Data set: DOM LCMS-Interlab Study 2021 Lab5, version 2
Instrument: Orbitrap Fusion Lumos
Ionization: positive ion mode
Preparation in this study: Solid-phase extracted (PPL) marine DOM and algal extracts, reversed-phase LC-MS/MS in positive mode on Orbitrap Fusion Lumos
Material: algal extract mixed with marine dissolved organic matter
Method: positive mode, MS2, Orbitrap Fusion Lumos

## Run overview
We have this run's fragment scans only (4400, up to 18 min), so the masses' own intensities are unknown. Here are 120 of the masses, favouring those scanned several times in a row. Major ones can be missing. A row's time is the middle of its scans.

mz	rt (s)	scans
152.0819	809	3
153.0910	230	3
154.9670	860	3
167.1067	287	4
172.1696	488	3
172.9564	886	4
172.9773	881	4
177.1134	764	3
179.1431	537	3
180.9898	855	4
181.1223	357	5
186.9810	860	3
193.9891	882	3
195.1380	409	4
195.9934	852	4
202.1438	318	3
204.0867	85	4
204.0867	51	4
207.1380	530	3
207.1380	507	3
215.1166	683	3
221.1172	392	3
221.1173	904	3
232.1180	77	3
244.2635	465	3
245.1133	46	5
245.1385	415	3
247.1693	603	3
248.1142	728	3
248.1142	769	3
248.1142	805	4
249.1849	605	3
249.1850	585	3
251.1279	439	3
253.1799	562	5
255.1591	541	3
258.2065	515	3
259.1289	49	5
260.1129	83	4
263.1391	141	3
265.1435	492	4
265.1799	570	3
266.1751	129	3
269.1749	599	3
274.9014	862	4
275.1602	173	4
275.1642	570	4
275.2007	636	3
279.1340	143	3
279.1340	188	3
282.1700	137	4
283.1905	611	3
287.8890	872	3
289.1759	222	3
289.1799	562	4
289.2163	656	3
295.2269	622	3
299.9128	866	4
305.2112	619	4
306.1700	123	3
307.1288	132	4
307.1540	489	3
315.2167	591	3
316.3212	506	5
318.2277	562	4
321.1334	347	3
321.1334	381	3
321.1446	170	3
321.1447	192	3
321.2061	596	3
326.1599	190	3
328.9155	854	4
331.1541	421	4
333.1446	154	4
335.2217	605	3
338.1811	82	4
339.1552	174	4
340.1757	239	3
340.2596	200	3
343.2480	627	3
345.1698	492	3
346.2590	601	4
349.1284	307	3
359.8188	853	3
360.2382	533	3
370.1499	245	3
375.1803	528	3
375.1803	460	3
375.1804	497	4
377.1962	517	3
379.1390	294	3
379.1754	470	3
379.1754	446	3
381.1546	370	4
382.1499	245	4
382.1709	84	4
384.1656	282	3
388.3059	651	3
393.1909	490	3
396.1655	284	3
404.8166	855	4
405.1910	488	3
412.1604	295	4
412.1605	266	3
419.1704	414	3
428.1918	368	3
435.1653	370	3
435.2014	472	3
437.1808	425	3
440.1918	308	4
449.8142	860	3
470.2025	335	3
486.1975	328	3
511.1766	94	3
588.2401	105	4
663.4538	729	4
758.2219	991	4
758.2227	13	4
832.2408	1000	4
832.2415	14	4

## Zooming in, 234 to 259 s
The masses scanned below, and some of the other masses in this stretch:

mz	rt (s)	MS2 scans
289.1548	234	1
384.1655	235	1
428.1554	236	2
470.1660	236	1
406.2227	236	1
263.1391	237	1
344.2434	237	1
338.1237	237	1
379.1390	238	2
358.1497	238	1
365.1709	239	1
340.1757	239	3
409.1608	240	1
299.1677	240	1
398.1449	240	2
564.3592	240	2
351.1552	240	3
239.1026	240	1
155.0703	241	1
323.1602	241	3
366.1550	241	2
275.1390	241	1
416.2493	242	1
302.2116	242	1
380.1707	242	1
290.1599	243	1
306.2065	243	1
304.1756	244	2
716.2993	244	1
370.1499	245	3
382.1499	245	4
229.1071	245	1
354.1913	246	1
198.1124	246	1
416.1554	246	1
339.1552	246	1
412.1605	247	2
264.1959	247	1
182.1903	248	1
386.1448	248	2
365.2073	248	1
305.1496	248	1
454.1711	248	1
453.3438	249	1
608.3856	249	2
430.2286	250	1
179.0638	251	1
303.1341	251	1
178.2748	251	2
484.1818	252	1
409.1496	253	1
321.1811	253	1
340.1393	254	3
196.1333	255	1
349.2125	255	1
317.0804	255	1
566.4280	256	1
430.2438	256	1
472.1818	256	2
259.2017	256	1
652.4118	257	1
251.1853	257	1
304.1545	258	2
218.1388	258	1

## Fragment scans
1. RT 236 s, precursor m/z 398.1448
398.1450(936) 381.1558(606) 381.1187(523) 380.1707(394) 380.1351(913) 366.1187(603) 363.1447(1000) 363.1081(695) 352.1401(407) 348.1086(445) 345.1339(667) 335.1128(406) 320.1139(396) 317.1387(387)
Ion formula probably C18H24NO9+.

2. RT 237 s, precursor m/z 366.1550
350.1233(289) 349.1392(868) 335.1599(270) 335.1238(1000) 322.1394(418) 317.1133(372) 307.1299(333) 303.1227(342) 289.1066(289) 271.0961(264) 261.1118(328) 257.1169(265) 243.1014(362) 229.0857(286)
The ion is C18H24NO7+. Confidence 1.00.
Assigned peaks:
- 229.0857 C14H13O3+
- 243.1014 C15H15O3+
- 257.1169 C16H17O3+
- 261.1118 C15H17O4+
- 271.0961 C16H15O4+
- 289.1066 C16H17O5+ (loss of C2H7NO2)
- 303.1227 C17H19O5+ (loss of CH5NO2)
- 350.1233 C17H20NO7+ (loss of CH4)

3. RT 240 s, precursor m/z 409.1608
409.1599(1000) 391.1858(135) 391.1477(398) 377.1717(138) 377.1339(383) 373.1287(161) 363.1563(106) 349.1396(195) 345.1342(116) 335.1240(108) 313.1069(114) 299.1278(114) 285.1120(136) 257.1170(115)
Ion C19H25N2O8+, likely [M+H]+ of C19H24N2O8; structure open. Confidence 0.73.
Assigned peaks:
- 257.1170 C16H17O3+
- 285.1120 C17H17O4+
- 299.1278 C18H19O4+
- 313.1069 C18H17O5+
- 335.1240 C16H19N2O6+ (loss of C3H6O2)
- 349.1396 C17H21N2O6+ (loss of C2H4O2)
- 377.1339 C18H21N2O7+ (loss of CH4O)
- 409.1599 precursor

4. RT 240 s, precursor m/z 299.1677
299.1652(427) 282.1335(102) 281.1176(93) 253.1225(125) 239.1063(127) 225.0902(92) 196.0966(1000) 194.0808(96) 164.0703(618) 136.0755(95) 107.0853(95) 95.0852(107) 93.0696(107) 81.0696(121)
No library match. No formula scored well. By mass alone: 107.0853 C8H11+, 95.0852 C7H11+, 93.0696 C7H9+, 81.0696 C6H9+.

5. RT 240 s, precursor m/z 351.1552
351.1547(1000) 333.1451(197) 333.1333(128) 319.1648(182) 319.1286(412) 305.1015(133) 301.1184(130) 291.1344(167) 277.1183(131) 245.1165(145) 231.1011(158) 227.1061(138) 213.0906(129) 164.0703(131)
Ion C17H23N2O6+, likely [M+H]+ of C17H22N2O6; structure open. Confidence 0.72.
Assigned peaks:
- 164.0703 C9H10NO2+
- 213.0906 C14H13O2+
- 227.1061 C15H15O2+
- 231.1011 C14H15O3+
- 245.1165 C15H17O3+
- 277.1183 C14H17N2O4+ (loss of C3H6O2)
- 301.1184 C16H17N2O4+
- 305.1015 C16H17O6+ (loss of CH6N2)
- 319.1286 C16H19N2O5+ (loss of CH4O)
- 351.1547 precursor

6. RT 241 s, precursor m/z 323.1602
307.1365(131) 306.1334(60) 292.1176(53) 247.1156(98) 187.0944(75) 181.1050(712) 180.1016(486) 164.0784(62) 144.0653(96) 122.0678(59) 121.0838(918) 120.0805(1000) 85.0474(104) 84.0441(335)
Ion C16H23N2O5+, likely [M+H]+ of C16H22N2O5; structure open. Some main peaks are unassigned, so the spectrum may be mixed.

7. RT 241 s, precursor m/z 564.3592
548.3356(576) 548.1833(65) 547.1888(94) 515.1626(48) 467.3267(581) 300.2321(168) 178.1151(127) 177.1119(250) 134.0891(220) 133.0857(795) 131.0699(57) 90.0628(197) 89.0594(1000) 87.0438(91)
[M+NH4]+ of C24H50O13, probably dodecaethylene glycol, OCCOCCOCCOCCOCCOCCOCCOCCOCCOCCOCCOCCO. Confidence 0.82.
Possible structures for C24H50O13 [M+NH4]+ (probability):
- dodecaethylene glycol, OCCOCCOCCOCCOCCOCCOCCOCCOCCOCCOCCOCCO (82%)
- COC(COCCOCCOCCOCCOCCOCCOCCOCCOCCOCCO)OC (4%)
- OCCOCCOCCOCCOCCOCCCCOCCOCCOCCOCCOCCOO (3%)
- none of these (11%)
Assigned peaks:
- 87.0438 C4H7O2+
- 89.0594 C4H9O2+ from *CCOCCO
- 131.0699 C6H11O3+
- 133.0857 C6H13O3+ from *CCOCCOCCO
- 177.1119 C8H17O4+ from *CCOCCOCCOCCO
- 300.2321 C20H30NO+

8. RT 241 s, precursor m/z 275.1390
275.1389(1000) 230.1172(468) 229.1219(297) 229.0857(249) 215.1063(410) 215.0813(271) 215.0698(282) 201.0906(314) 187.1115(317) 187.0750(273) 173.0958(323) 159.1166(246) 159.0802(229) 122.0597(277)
Ion formula probably C15H19N2O3+. Confidence 0.64.
Assigned peaks:
- 122.0597 C7H8NO+
- 159.0802 C11H11O+
- 159.1166 C12H15+
- 173.0958 C12H13O+
- 187.0750 C12H11O2+ (loss of C3H8N2O)
- 187.1115 C13H15O+ (loss of C2H4N2O2)
- 201.0906 C13H13O2+ (loss of C2H6N2O)
- 215.0698 C13H11O3+ (loss of C2H8N2)
- 215.0813 C12H11N2O2+ (loss of C3H8O)
- 215.1063 C14H15O2+ (loss of CH4N2O)
- 229.0857 C14H13O3+ (loss of CH6N2)
- 230.1172 C14H16NO2+ (loss of CH3NO)
- 275.1389 precursor

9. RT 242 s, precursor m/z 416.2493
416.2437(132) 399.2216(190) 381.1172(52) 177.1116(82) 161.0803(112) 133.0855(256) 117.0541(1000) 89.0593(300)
[M+NH4]+ of C17H34O10; a weak lead is COC(=O)COCCOCCOCCOCCOCCOCCOCCO or something close to it. Confidence 0.52.
Possible structures for C17H34O10 [M+NH4]+ (probability):
- COC(=O)COCCOCCOCCOCCOCCOCCOCCO (38%)
- none of these (62%)
Assigned peaks:
- 89.0593 C4H9O2+
- 117.0541 C5H9O3+
- 133.0855 C6H13O3+
- 161.0803 C7H13O4+
- 177.1116 C8H17O4+
- 399.2216 C17H35O10+ (loss of NH3)
- 416.2437 precursor

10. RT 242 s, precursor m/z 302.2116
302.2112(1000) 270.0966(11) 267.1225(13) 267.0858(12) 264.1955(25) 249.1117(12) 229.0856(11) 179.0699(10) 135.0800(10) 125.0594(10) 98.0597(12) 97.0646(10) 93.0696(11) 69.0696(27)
Ion formula probably C19H28NO2+. Confidence 0.65.
Assigned peaks:
- 69.0696 C5H9+
- 93.0696 C7H9+
- 97.0646 C6H9O+
- 98.0597 C5H8NO+
- 125.0594 C7H9O2+
- 135.0800 C9H11O+
- 264.1955 C16H26NO2+ (loss of C3H2)
- 302.2112 precursor

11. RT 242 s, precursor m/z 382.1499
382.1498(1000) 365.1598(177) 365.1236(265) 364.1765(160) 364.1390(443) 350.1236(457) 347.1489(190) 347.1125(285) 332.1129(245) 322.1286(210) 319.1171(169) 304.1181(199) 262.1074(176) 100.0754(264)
The ion is C18H24NO8+. Confidence 0.97.
Assigned peaks:
- 100.0754 C5H10NO+
- 262.1074 C14H16NO4+
- 304.1181 C16H18NO5+ (loss of C2H6O3)
- 319.1171 C17H19O6+ (loss of CH5NO2)
- 322.1286 C16H20NO6+ (loss of C2H4O2)
- 332.1129 C17H18NO6+
- 347.1125 C18H19O7+ (loss of H2O + NH3)
- 350.1236 C17H20NO7+ (loss of CH4O)
- 364.1390 C18H22NO7+ (loss of H2O)
- 382.1498 precursor

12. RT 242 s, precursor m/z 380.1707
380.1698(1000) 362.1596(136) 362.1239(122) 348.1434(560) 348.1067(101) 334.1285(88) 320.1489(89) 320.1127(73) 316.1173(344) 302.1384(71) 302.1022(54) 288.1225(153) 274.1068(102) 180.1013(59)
The ion is C19H26NO7+. Confidence 0.99.
Assigned peaks:
- 180.1013 C10H14NO2+
- 274.1068 C15H16NO4+
- 288.1225 C16H18NO4+ (loss of C3H8O3)
- 302.1022 C16H16NO5+
- 302.1384 C17H20NO4+ (loss of C2H6O3)
- 316.1173 C17H18NO5+
- 320.1127 C16H18NO6+ (loss of C3H8O)
- 320.1489 C17H22NO5+ (loss of C2H4O2)
- 334.1285 C17H20NO6+ (loss of C2H6O)
- 348.1434 C18H22NO6+ (loss of CH4O)
- 362.1596 C19H24NO6+ (loss of H2O)
- 380.1698 precursor

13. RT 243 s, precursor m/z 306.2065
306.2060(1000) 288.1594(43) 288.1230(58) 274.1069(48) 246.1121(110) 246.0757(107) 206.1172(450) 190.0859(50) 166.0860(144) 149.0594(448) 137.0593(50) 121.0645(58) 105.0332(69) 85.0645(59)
Ion C18H28NO3+, likely [M+H]+ of C18H27NO3; structure open. Confidence 0.93.
Possible structures for C18H27NO3 [M+H]+ (probability):
- CC1(C)CC(O)CC(C)(C)N1CCOC(=O)c1ccccc1 (in silico) (13%)
- none of these (87%)
Assigned peaks:
- 85.0645 C5H9O+
- 105.0332 C7H5O+
- 121.0645 C8H9O+
- 137.0593 C8H9O2+
- 149.0594 C9H9O2+
- 166.0860 C9H12NO2+
- 190.0859 C11H12NO2+
- 206.1172 C12H16NO2+
- 306.2060 precursor

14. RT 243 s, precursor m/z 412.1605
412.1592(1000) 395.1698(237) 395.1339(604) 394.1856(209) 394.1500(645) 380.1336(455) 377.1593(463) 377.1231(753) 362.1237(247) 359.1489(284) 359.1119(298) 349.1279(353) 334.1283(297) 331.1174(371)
The ion is C19H26NO9+. A better scan would help confirm this. Confidence 0.97.
Assigned peaks:
- 331.1174 C18H19O6+
- 334.1283 C17H20NO6+ (loss of C2H6O3)
- 349.1279 C18H21O7+ (loss of CH5NO2)
- 359.1119 C19H19O7+ (loss of 2 H2O + NH3)
- 362.1237 C18H20NO7+
- 377.1231 C19H21O8+ (loss of H2O + NH3)
- 380.1336 C18H22NO8+ (loss of CH4O)
- 394.1500 C19H24NO8+ (loss of H2O)
- 395.1339 C19H23O9+ (loss of NH3)
- 412.1592 precursor

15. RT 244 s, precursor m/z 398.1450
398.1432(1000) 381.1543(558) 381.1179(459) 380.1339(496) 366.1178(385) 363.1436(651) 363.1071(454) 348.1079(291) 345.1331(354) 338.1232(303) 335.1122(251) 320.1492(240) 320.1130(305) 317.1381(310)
Ion formula probably C18H24NO9+. Confidence 0.89.
Assigned peaks:
- 320.1130 C16H18NO6+ (loss of C2H6O3)
- 320.1492 C17H22NO5+ (loss of CH2O4)
- 335.1122 C17H19O7+ (loss of CH5NO2)
- 338.1232 C16H20NO7+ (loss of C2H4O2)
- 348.1079 C17H18NO7+
- 363.1071 C18H19O8+ (loss of H2O + NH3)
- 366.1178 C17H20NO8+ (loss of CH4O)
- 380.1339 C18H22NO8+ (loss of H2O)
- 381.1179 C18H21O9+ (loss of NH3)
- 398.1432 precursor

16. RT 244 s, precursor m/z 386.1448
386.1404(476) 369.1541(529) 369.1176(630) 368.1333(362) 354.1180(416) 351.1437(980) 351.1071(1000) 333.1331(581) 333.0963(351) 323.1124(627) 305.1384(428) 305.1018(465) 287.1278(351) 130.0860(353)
The ion is C17H24NO9+. Confidence 1.00.
Assigned peaks:
- 305.1018 C16H17O6+
- 323.1124 C16H19O7+ (loss of CH5NO2)
- 333.0963 C17H17O7+ (loss of 2 H2O + NH3)
- 351.1071 C17H19O8+ (loss of H2O + NH3)
- 354.1180 C16H20NO8+ (loss of CH4O)
- 368.1333 C17H22NO8+ (loss of H2O)
- 369.1176 C17H21O9+ (loss of NH3)
- 386.1404 precursor

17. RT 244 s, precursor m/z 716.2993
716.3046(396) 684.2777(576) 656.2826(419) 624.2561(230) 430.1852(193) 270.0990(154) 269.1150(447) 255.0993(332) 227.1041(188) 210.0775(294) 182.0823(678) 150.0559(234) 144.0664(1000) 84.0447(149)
Ion formula probably C30H46N5O15+.

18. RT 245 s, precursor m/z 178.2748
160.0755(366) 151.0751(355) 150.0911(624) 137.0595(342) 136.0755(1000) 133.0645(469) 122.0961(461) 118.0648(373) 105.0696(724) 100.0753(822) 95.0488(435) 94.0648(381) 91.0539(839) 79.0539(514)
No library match. No formula scored well.

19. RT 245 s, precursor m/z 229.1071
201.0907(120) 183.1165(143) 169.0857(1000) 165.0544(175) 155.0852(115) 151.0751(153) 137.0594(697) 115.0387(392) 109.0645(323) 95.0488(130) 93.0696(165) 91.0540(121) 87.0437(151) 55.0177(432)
Ion C11H17O5+, likely [M+H]+ of C11H16O5; structure open. Confidence 0.88.
Assigned peaks:
- 55.0177 C3H3O+
- 87.0437 C4H7O2+
- 91.0540 C7H7+
- 93.0696 C7H9+
- 95.0488 C6H7O+
- 109.0645 C7H9O+
- 115.0387 C5H7O3+
- 137.0594 C8H9O2+ (loss of C3H8O3)
- 151.0751 C9H11O2+ (loss of C2H6O3)
- 165.0544 C9H9O3+
- 169.0857 C9H13O3+ (loss of C2H4O2)

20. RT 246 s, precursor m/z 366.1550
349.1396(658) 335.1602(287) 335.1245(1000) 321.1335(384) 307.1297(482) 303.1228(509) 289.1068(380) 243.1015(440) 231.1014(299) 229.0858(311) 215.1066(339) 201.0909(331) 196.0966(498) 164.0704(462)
The ion is C18H24NO7+. Confidence 1.00.
Assigned peaks:
- 164.0704 C9H10NO2+
- 196.0966 C10H14NO3+
- 201.0909 C13H13O2+
- 215.1066 C14H15O2+
- 229.0858 C14H13O3+
- 231.1014 C14H15O3+
- 243.1015 C15H15O3+
- 289.1068 C16H17O5+ (loss of C2H7NO2)
- 303.1228 C17H19O5+ (loss of CH5NO2)
- 321.1335 C17H21O6+ (loss of CH3NO)

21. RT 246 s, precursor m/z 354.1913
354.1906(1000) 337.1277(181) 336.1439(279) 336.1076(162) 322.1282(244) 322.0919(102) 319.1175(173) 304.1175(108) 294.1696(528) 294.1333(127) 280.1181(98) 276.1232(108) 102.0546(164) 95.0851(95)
Ion formula probably C18H28NO6+. This spectrum alone may not be enough to confirm it. Confidence 0.57.
Assigned peaks:
- 95.0851 C7H11+
- 276.1232 C15H18NO4+
- 280.1181 C14H18NO5+ (loss of C4H10O)
- 294.1333 C15H20NO5+ (loss of C3H8O)
- 294.1696 C16H24NO4+ (loss of C2H4O2)
- 354.1906 precursor

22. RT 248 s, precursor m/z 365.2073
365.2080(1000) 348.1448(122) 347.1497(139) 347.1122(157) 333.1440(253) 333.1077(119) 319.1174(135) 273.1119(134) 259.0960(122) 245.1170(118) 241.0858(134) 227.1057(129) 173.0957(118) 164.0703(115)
Ion formula probably C19H29N2O5+. This ion alone may not settle the call.

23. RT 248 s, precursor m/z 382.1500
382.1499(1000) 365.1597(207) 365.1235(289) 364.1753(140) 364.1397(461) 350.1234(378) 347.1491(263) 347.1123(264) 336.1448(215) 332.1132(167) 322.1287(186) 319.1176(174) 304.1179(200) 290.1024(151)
The ion is C18H24NO8+.

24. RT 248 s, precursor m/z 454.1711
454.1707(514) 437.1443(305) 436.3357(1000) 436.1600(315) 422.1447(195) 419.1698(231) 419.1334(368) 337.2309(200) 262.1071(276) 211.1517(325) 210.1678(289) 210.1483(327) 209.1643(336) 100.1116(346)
Ion formula probably C21H28NO10+.

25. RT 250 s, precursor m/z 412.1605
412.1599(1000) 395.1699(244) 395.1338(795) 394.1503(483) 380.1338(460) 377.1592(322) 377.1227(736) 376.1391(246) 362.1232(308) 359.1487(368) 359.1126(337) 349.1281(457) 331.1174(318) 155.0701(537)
Ion formula probably C19H26NO9+. Confidence 0.76.
Assigned peaks:
- 155.0701 C8H11O3+
- 331.1174 C18H19O6+
- 349.1281 C18H21O7+ (loss of CH5NO2)
- 359.1126 C19H19O7+ (loss of 2 H2O + NH3)
- 362.1232 C18H20NO7+
- 376.1391 C19H22NO7+ (loss of 2 H2O)
- 377.1227 C19H21O8+ (loss of H2O + NH3)
- 380.1338 C18H22NO8+ (loss of CH4O)
- 395.1338 C19H23O9+ (loss of NH3)
- 412.1599 precursor

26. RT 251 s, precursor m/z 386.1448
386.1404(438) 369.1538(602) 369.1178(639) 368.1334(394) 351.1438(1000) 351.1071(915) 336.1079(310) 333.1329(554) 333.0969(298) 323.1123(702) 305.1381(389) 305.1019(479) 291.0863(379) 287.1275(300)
The ion is C17H24NO9+. Confidence 1.00.
Assigned peaks:
- 291.0863 C15H15O6+
- 305.1019 C16H17O6+
- 323.1123 C16H19O7+ (loss of CH5NO2)
- 333.0969 C17H17O7+ (loss of 2 H2O + NH3)
- 336.1079 C16H18NO7+
- 351.1071 C17H19O8+ (loss of H2O + NH3)
- 368.1334 C17H22NO8+ (loss of H2O)
- 369.1178 C17H21O9+ (loss of NH3)
- 386.1404 precursor

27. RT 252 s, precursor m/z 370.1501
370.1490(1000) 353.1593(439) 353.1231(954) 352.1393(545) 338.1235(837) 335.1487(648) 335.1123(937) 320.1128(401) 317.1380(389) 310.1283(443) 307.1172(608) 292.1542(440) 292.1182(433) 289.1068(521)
The ion is C17H24NO8+. A better scan would help confirm this. Confidence 0.97.
Assigned peaks:
- 289.1068 C16H17O5+
- 292.1182 C15H18NO5+ (loss of C2H6O3)
- 292.1542 C16H22NO4+ (loss of CH2O4)
- 307.1172 C16H19O6+ (loss of CH5NO2)
- 310.1283 C15H20NO6+ (loss of C2H4O2)
- 320.1128 C16H18NO6+
- 335.1123 C17H19O7+ (loss of H2O + NH3)
- 338.1235 C16H20NO7+ (loss of CH4O)
- 352.1393 C17H22NO7+ (loss of H2O)
- 353.1231 C17H21O8+ (loss of NH3)
- 370.1490 precursor

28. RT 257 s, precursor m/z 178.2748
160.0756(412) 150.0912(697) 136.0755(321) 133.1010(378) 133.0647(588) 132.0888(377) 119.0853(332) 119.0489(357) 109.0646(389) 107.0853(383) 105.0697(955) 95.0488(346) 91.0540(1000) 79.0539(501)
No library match. No formula scored well.

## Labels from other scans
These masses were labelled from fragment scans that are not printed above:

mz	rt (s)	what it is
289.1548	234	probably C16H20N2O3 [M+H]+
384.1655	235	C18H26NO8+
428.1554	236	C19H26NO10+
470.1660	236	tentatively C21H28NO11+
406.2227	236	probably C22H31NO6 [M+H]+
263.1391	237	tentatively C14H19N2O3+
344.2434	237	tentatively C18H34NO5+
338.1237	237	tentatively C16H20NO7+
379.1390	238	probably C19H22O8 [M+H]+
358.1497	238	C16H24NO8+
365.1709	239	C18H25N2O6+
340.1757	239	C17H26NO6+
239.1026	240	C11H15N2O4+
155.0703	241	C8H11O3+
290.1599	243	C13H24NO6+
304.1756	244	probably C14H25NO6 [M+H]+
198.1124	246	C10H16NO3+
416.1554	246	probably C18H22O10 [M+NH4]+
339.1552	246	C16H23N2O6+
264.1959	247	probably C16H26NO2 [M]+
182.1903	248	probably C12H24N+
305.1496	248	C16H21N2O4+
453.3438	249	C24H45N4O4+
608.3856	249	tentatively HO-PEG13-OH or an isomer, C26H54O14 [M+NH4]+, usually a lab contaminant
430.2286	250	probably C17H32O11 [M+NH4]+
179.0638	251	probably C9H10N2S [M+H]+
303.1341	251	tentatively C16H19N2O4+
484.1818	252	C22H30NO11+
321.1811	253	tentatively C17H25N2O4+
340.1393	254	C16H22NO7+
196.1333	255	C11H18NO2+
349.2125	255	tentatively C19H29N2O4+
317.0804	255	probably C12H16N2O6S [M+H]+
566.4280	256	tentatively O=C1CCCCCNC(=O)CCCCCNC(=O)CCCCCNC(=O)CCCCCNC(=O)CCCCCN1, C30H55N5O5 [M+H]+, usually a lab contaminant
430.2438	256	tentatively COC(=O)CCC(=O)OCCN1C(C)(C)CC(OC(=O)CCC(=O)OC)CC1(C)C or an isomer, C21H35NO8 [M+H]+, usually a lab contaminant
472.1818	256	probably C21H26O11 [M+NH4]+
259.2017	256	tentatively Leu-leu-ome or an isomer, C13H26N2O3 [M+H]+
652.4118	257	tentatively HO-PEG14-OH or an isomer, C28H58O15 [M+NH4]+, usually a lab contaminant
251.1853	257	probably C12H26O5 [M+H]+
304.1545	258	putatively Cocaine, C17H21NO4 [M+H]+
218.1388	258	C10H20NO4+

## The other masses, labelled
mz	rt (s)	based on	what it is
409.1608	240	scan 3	probably C19H24N2O8 [M+H]+
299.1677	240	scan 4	unknown
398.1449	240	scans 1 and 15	tentatively C18H24NO9+
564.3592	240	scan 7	likely dodecaethylene glycol, C24H50O13 [M+NH4]+, usually a lab contaminant
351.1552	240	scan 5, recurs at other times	probably C17H22N2O6 [M+H]+ (perhaps background, or a peak's tail)
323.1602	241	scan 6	probably C16H22N2O5 [M+H]+ (the spectrum may be mixed)
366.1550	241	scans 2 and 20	C18H24NO7+
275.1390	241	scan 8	tentatively C15H19N2O3+
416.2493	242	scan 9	tentatively COC(=O)COCCOCCOCCOCCOCCOCCOCCO or an isomer, C17H34O10 [M+NH4]+, usually a lab contaminant
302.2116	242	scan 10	tentatively C19H28NO2+
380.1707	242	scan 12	C19H26NO7+
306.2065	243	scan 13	probably C18H27NO3 [M+H]+
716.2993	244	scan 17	tentatively C30H46N5O15+
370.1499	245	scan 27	probably C17H24NO8+
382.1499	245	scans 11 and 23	C18H24NO8+
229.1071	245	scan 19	probably C11H16O5 [M+H]+
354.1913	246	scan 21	tentatively C18H28NO6+
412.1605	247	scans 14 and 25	probably C19H26NO9+
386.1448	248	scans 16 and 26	C17H24NO9+
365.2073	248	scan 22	tentatively C19H29N2O5+
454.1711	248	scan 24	tentatively C21H28NO10+
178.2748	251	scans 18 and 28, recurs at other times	unknown (perhaps background, or a peak's tail)
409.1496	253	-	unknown